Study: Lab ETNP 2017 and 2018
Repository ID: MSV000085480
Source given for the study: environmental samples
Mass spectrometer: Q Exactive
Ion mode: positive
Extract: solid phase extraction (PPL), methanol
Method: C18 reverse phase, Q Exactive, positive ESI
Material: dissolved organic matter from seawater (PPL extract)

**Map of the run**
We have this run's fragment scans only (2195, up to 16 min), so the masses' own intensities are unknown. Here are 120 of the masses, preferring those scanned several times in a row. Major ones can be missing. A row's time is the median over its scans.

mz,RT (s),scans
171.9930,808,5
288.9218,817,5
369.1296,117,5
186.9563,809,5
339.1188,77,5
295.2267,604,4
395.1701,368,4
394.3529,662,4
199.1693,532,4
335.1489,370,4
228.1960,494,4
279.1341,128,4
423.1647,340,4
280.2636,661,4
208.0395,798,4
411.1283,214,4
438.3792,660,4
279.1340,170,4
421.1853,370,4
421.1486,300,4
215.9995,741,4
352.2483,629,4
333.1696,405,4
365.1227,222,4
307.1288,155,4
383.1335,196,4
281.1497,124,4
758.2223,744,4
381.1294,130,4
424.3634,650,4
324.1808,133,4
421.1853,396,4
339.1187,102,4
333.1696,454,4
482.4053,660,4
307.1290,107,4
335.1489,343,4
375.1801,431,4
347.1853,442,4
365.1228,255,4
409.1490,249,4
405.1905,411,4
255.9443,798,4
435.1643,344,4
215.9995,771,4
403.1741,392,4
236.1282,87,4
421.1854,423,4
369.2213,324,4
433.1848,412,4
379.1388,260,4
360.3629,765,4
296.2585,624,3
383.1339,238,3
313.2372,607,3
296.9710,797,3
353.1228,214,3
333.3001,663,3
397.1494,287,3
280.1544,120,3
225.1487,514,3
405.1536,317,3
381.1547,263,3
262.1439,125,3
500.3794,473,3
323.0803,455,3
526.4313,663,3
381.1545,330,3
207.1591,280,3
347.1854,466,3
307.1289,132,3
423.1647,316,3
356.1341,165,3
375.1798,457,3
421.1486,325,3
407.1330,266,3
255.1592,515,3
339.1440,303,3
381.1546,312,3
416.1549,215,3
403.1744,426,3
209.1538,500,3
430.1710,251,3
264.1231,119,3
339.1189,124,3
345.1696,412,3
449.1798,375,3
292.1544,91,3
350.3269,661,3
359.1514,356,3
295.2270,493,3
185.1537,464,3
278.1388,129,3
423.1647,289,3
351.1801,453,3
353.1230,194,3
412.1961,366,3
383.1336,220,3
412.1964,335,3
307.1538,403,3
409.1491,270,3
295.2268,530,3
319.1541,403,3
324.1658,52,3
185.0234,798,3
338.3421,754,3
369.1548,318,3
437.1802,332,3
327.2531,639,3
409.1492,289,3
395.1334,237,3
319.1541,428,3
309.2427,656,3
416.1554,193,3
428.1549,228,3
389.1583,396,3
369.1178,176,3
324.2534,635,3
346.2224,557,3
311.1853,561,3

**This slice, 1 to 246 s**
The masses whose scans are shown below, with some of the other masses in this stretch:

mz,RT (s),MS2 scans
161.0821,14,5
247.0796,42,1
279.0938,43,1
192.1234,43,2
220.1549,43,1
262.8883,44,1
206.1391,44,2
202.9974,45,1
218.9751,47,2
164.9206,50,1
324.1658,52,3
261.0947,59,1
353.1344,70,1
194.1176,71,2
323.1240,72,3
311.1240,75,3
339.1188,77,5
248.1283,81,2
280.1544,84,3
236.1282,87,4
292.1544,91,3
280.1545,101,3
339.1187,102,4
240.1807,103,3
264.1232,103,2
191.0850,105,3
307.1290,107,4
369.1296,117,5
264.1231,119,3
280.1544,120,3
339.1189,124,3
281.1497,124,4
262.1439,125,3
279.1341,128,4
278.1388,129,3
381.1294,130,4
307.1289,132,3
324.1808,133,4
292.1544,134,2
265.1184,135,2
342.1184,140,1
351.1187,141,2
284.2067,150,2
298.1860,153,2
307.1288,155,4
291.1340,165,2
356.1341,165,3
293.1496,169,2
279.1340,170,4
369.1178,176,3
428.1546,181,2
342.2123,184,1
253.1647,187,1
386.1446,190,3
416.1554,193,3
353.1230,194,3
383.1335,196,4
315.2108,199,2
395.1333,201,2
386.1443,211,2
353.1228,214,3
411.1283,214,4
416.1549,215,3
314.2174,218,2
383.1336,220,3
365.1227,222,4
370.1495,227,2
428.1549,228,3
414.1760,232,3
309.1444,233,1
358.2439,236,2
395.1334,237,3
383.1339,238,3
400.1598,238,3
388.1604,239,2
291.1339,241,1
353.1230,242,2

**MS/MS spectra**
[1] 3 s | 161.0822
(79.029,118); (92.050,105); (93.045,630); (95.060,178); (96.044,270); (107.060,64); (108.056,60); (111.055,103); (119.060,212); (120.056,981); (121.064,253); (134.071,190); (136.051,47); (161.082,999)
Composition C8H9N4+; not identified further. Estimated probability 1.00.
Annotated peaks: 161.082 C8H9N4+ (precursor); 134.071 C7H8N3+; 121.064 C6H7N3+•; 120.056 C6H6N3+; 119.060 C7H7N2+; 108.056 C5H6N3+; 107.060 C6H7N2+; 95.060 C5H7N2+; 93.045 C5H5N2+; 92.050 C6H6N+; 79.029 C4H3N2+

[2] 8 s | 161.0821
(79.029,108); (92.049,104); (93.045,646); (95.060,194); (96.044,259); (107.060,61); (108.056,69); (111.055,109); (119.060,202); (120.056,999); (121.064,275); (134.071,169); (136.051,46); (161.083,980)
Composition C8H9N4+; not identified further. Estimated probability 1.00.
Annotated peaks: 161.083 C8H9N4+ (precursor); 134.071 C7H8N3+; 121.064 C6H7N3+•; 120.056 C6H6N3+; 119.060 C7H7N2+; 108.056 C5H6N3+; 107.060 C6H7N2+; 95.060 C5H7N2+; 93.045 C5H5N2+; 92.049 C6H6N+; 79.029 C4H3N2+

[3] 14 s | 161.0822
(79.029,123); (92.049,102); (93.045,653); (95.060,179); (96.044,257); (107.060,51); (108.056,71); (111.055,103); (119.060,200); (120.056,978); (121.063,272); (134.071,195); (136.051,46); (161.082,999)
Composition C8H9N4+; not identified further. Estimated probability 1.00.
Annotated peaks: 161.082 C8H9N4+ (precursor); 134.071 C7H8N3+; 121.063 C6H7N3+•; 120.056 C6H6N3+; 119.060 C7H7N2+; 108.056 C5H6N3+; 107.060 C6H7N2+; 95.060 C5H7N2+; 93.045 C5H5N2+; 92.049 C6H6N+; 79.029 C4H3N2+

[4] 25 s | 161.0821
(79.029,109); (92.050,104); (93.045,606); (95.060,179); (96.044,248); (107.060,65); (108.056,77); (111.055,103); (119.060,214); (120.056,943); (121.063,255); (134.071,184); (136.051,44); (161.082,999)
Composition C8H9N4+; not identified further. Estimated probability 1.00.
Annotated peaks: 161.082 C8H9N4+ (precursor); 134.071 C7H8N3+; 121.063 C6H7N3+•; 120.056 C6H6N3+; 119.060 C7H7N2+; 108.056 C5H6N3+; 107.060 C6H7N2+; 95.060 C5H7N2+; 93.045 C5H5N2+; 92.050 C6H6N+; 79.029 C4H3N2+

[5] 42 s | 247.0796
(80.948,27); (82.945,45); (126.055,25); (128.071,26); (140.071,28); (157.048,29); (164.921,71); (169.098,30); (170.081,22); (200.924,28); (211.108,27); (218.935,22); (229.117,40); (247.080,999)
Low-mass fragments fit 170.081 C8H12NO3+, 140.071 C7H10NO2+, 128.071 C6H10NO2+, 126.055 C6H8NO2+.

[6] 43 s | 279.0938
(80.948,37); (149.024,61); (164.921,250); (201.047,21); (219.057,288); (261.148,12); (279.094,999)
Composition C18H16OP+; not identified further.

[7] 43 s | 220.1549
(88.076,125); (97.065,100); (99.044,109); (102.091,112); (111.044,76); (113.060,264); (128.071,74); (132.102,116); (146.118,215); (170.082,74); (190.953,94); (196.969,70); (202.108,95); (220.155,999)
Ion C10H22NO4+, likely [M+H]+ of C10H21NO4; structure open. Estimated probability 0.87.
Annotated peaks: 220.155 C10H22NO4+ (precursor); 146.118 C7H16NO2+; 132.102 C6H14NO2+; 113.060 C6H9O2+; 111.044 C6H7O2+; 102.091 C5H12NO+; 99.044 C5H7O2+; 97.065 C6H9O+; 88.076 C4H10NO+

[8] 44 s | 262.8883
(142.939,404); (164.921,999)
Likely inorganic or metal-containing ion. Estimated probability 0.80.

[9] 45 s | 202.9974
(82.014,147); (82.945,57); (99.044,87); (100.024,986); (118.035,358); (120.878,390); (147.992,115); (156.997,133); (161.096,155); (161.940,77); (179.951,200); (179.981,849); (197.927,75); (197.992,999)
Likely magnesium adduct ion: MgC4H7N2O4S+. Estimated probability 0.50.

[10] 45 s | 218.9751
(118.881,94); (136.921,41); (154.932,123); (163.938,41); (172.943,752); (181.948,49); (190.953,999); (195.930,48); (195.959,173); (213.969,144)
Likely inorganic or metal-containing ion. Estimated probability 0.80.

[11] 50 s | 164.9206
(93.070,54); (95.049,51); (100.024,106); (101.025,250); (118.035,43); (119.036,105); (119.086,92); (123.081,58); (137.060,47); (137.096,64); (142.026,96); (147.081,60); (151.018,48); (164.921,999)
No annotation.

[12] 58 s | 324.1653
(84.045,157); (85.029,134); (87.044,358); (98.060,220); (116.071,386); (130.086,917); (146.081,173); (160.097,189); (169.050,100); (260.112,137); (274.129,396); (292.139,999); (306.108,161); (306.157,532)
Ion C13H26NO8+, likely [M+H]+ of C13H25NO8; structure open. Estimated probability 0.94. Class: Organooxygen compounds.
Annotated peaks: 292.139 C12H22NO7+; 274.129 C12H20NO6+; 260.112 C11H18NO6+; 169.050 C8H9O4+; 160.097 C7H14NO3+; 146.081 C6H12NO3+; 130.086 C6H12NO2+; 116.071 C5H10NO2+; 98.060 C5H8NO+; 87.044 C4H7O2+; 85.029 C4H5O2+; 84.045 C4H6NO+

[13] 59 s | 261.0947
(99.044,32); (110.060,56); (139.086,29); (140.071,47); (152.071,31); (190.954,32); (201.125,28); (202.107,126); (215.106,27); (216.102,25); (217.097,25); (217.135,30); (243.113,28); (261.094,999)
Low-mass fragments fit 152.071 C8H10NO2+, 140.071 C7H10NO2+, 110.060 C6H8NO+, 99.044 C5H7O2+.

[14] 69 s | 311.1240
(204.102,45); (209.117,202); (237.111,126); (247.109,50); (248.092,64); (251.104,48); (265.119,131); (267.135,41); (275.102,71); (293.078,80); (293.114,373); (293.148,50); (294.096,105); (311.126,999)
Ion C14H19N2O6+, likely [M+H]+ of C14H18N2O6; structure open. Estimated probability 0.81.
Annotated peaks: 311.126 C14H19N2O6+ (precursor); 293.114 C14H17N2O5+; 275.102 C14H15N2O4+; 267.135 C13H19N2O4+; 265.119 C13H17N2O4+; 248.092 C13H14NO4+; 247.109 C13H15N2O3+; 209.117 C12H17O3+; 204.102 C12H14NO2+

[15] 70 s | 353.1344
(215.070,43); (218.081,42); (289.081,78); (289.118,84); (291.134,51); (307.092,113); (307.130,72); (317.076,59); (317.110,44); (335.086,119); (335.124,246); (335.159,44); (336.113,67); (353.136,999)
Composition C16H21N2O7+; not identified further. Estimated probability 0.97.
Annotated peaks: 353.136 C16H21N2O7+ (precursor); 335.124 C16H19N2O6+; 307.130 C15H19N2O5+; 307.092 C14H15N2O6+; 291.134 C15H19N2O4+; 289.118 C15H17N2O4+; 218.081 C12H12NO3+; 215.070 C13H11O3+

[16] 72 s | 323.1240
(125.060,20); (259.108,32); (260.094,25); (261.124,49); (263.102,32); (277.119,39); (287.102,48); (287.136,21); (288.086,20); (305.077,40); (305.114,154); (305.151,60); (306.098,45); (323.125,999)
Composition C15H19N2O6+; not identified further. Estimated probability 1.00.
Annotated peaks: 323.125 C15H19N2O6+ (precursor); 306.098 C15H16NO6+; 305.114 C15H17N2O5+; 288.086 C15H14NO5+; 287.102 C15H15N2O4+; 277.119 C14H17N2O4+; 263.102 C13H15N2O4+; 261.124 C14H17N2O3+; 259.108 C14H15N2O3+; 125.060 C7H9O2+

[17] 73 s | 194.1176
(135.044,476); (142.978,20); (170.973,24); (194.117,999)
Composition C11H16NO2+; not identified further. Estimated probability 1.00.
Annotated peaks: 194.117 C11H16NO2+ (precursor); 135.044 C8H7O2+

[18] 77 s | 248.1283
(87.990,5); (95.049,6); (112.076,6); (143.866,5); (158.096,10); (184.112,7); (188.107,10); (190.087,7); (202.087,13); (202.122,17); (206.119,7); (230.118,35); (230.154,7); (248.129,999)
Composition C14H18NO3+; not identified further. Estimated probability 0.99.
Annotated peaks: 248.129 C14H18NO3+ (precursor); 230.118 C14H16NO2+; 206.119 C12H16NO2+; 202.122 C13H16NO+; 202.087 C12H12NO2+; 190.087 C11H12NO2+; 188.107 C12H14NO+; 184.112 C13H14N+; 158.096 C11H12N+; 112.076 C6H10NO+; 95.049 C6H7O+
Possible structures for C14H17NO3 [M+H]+ (probability): O=C1CC2CCCCC23C2=CC(O)OC2=CCN13 (0.16); O=C1CCC23C4=C(CCN2CCC3C1)COC4=O (0.12); 2-(4-oxopent-2-en-2-ylamino)-3-phenylpropanoic acid, CC(=O)C=C(C)NC(Cc1ccccc1)C(=O)O (0.06); O=C1CC2CCCCC23c2ccoc2C(O)CN13 (0.03); something else (0.63)

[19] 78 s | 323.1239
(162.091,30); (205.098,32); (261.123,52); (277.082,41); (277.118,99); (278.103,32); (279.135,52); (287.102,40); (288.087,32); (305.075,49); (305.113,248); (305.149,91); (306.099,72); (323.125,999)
Composition C15H19N2O6+; not identified further. Estimated probability 1.00.
Annotated peaks: 323.125 C15H19N2O6+ (precursor); 305.113 C15H17N2O5+; 288.087 C15H14NO5+; 279.135 C14H19N2O4+; 278.103 C14H16NO5+; 277.118 C14H17N2O4+; 277.082 C13H13N2O5+; 261.123 C14H17N2O3+; 205.098 C11H13N2O2+; 162.091 C10H12NO+

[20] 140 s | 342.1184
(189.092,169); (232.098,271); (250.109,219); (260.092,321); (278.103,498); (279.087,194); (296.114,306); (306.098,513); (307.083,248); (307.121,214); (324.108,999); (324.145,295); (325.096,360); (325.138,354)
Composition C15H20NO8+; not identified further. Estimated probability 1.00.
Annotated peaks: 324.108 C15H18NO7+; 306.098 C15H16NO6+; 296.114 C14H18NO6+; 279.087 C14H15O6+; 278.103 C14H16NO5+; 260.092 C14H14NO4+; 232.098 C13H14NO3+; 189.092 C12H13O2+

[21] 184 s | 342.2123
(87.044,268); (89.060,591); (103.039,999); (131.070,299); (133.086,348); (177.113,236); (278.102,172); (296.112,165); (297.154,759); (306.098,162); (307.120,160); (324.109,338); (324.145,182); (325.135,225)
Ion C14H32NO8+, likely [M+NH4]+ of C14H28O8; structure open. Estimated probability 0.95.
Annotated peaks: 297.154 C12H25O8+; 177.113 C8H17O4+; 133.086 C6H13O3+; 131.070 C6H11O3+; 103.039 C4H7O3+; 89.060 C4H9O2+; 87.044 C4H7O2+

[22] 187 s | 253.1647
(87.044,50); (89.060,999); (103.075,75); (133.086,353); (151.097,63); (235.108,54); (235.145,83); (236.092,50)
Ion C11H25O6+, likely [M+H]+ of C11H24O6; structure open. Estimated probability 0.98. Class: Organooxygen compounds.
Annotated peaks: 151.097 C6H15O4+; 133.086 C6H13O3+; 103.075 C5H11O2+; 89.060 C4H9O2+; 87.044 C4H7O2+

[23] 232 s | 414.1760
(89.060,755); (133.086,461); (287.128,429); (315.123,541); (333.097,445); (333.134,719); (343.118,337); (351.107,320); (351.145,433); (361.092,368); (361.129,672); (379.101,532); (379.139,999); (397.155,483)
Ion C19H28NO9+, likely [M+NH4]+ of C19H24O9; structure open. Estimated probability 0.99.
Annotated peaks: 379.139 C19H23O8+; 361.129 C19H21O7+; 351.107 C17H19O8+; 343.118 C19H19O6+; 333.134 C18H21O6+; 333.097 C17H17O7+; 315.123 C18H19O5+; 287.128 C17H19O4+; 133.086 C6H13O3+; 89.060 C4H9O2+

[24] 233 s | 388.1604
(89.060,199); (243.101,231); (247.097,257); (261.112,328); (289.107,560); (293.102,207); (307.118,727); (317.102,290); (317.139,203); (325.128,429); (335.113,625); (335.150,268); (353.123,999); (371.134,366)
Ion C17H26NO9+, likely [M+NH4]+ of C17H22O9; structure open. Estimated probability 0.98. Class: Prenol lipids.
Annotated peaks: 371.134 C17H23O9+; 353.123 C17H21O8+; 335.113 C17H19O7+; 325.128 C16H21O7+; 317.102 C17H17O6+; 307.118 C16H19O6+; 293.102 C15H17O6+; 289.107 C16H17O5+; 261.112 C15H17O4+; 247.097 C14H15O4+; 243.101 C15H15O3+; 89.060 C4H9O2+

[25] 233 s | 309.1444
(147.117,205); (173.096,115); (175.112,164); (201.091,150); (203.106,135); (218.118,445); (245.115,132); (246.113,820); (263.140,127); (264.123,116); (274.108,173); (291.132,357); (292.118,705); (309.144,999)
Composition C15H21N2O5+; not identified further. Estimated probability 0.99.
Annotated peaks: 309.144 C15H21N2O5+ (precursor); 292.118 C15H18NO5+; 274.108 C15H16NO4+; 264.123 C14H18NO4+; 263.140 C14H19N2O3+; 246.113 C14H16NO3+; 218.118 C13H16NO2+; 203.106 C13H15O2+; 201.091 C13H13O2+; 175.112 C12H15O+; 173.096 C12H13O+; 147.117 C11H15+

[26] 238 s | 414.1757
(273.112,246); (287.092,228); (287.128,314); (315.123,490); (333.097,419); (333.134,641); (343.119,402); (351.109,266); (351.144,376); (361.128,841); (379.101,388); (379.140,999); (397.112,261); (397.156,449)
Ion C19H28NO9+, likely [M+NH4]+ of C19H24O9; structure open. Estimated probability 0.98.
Annotated peaks: 379.140 C19H23O8+; 361.128 C19H21O7+; 351.144 C18H23O7+; 351.109 C17H19O8+; 343.119 C19H19O6+; 333.134 C18H21O6+; 333.097 C17H17O7+; 315.123 C18H19O5+; 287.128 C17H19O4+; 287.092 C16H15O5+; 273.112 C16H17O4+

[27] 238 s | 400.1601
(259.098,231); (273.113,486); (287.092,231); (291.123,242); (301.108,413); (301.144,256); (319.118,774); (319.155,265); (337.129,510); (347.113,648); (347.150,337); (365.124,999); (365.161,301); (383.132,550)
Composition C18H26NO9+; not identified further. Estimated probability 1.00.
Annotated peaks: 365.124 C18H21O8+; 347.113 C18H19O7+; 337.129 C17H21O7+; 319.118 C17H19O6+; 301.108 C17H17O5+; 291.123 C16H19O5+; 287.092 C16H15O5+; 273.113 C16H17O4+; 259.098 C15H15O4+

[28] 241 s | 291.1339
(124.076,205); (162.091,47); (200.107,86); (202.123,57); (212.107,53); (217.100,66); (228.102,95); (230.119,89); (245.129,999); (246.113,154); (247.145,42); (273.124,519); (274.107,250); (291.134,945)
Composition C15H19N2O4+; not identified further. Estimated probability 0.99.
Annotated peaks: 291.134 C15H19N2O4+ (precursor); 274.107 C15H16NO4+; 273.124 C15H17N2O3+; 247.145 C14H19N2O2+; 246.113 C14H16NO3+; 245.129 C14H17N2O2+; 228.102 C14H14NO2+; 212.107 C14H14NO+; 202.123 C13H16NO+; 200.107 C13H14NO+; 162.091 C10H12NO+; 124.076 C7H10NO+

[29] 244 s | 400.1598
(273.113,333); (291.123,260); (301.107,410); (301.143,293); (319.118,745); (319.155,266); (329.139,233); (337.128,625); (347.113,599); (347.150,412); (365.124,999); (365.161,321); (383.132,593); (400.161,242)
Ion C18H26NO9+, likely [M+NH4]+ of C18H22O9; structure open. Estimated probability 0.98.
Annotated peaks: 400.161 C18H26NO9+ (precursor); 365.124 C18H21O8+; 347.113 C18H19O7+; 337.128 C17H21O7+; 319.118 C17H19O6+; 301.107 C17H17O5+; 291.123 C16H19O5+; 273.113 C16H17O4+

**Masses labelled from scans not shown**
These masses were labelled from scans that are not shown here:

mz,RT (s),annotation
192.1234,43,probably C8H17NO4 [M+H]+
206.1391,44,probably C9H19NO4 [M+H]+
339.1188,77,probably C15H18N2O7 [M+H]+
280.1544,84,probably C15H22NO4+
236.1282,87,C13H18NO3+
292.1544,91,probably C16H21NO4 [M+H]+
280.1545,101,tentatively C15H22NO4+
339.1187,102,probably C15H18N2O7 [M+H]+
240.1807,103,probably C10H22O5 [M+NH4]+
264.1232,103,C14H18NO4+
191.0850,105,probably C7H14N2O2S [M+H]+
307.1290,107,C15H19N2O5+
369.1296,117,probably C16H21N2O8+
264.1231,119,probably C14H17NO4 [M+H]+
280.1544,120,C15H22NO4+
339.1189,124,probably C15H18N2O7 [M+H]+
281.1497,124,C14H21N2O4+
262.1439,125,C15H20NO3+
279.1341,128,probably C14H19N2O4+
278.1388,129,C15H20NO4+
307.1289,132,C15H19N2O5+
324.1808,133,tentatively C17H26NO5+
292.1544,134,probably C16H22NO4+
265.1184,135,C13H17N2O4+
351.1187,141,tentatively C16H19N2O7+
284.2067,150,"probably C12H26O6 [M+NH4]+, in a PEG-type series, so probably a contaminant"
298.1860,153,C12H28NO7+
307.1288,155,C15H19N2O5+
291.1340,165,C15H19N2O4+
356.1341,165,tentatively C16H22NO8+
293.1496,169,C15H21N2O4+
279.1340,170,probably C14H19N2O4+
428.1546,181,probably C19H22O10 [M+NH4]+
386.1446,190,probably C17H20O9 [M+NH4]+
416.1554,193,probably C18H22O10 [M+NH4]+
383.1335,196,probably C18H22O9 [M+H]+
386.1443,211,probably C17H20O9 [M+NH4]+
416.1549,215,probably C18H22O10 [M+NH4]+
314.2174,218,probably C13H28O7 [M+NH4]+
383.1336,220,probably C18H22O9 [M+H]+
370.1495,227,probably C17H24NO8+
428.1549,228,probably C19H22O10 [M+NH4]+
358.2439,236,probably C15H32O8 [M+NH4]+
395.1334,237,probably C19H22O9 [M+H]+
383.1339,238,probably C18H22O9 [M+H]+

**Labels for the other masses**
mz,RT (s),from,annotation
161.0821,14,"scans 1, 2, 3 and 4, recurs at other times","C8H9N4+ (perhaps background, or a peak's tail)"
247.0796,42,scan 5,not assigned
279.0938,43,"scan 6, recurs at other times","probably C18H16OP+ (perhaps background, or a peak's tail)"
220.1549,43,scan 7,probably C10H21NO4 [M+H]+
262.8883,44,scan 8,probably an inorganic or metal-containing ion
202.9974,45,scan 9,probably a magnesium adduct ion
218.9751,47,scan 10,probably an inorganic or metal-containing ion
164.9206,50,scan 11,not assigned
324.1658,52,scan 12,probably C13H25NO8 [M+H]+
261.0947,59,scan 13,not assigned
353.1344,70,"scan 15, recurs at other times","C16H21N2O7+ (perhaps background, or a peak's tail)"
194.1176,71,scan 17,C11H16NO2+
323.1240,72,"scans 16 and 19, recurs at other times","C15H19N2O6+ (perhaps background, or a peak's tail)"
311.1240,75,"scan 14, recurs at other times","probably C14H18N2O6 [M+H]+ (perhaps background, or a peak's tail)"
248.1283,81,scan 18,C14H18NO3+
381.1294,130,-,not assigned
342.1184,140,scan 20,C15H20NO8+
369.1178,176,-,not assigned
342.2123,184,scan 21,probably C14H28O8 [M+NH4]+
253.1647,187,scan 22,probably C11H24O6 [M+H]+
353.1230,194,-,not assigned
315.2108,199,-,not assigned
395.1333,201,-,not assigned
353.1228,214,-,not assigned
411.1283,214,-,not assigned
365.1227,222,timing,probably [M+H-H2O]+ of the molecule that gives 383.1336 (C18H22O9)
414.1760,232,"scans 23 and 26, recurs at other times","probably C19H24O9 [M+NH4]+ (perhaps background, or a peak's tail)"
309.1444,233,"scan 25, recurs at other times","C15H21N2O5+ (perhaps background, or a peak's tail)"
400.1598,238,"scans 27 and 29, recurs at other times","probably C18H22O9 [M+NH4]+ (perhaps background, or a peak's tail)"
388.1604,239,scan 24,probably C17H22O9 [M+NH4]+
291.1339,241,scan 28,C15H19N2O4+
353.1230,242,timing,probably [M+H-H2O]+ of the molecule that gives 388.1604 (C17H22O9)

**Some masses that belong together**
- At 220 s, 2 masses probably come from one molecule, C18H22O9: 383.1336 [M+H]+ and 365.1227 [M+H-H2O]+.
- At 239 s, 2 masses probably come from one molecule, C17H22O9: 388.1604 [M+NH4]+ and 353.1230 [M+H-H2O]+.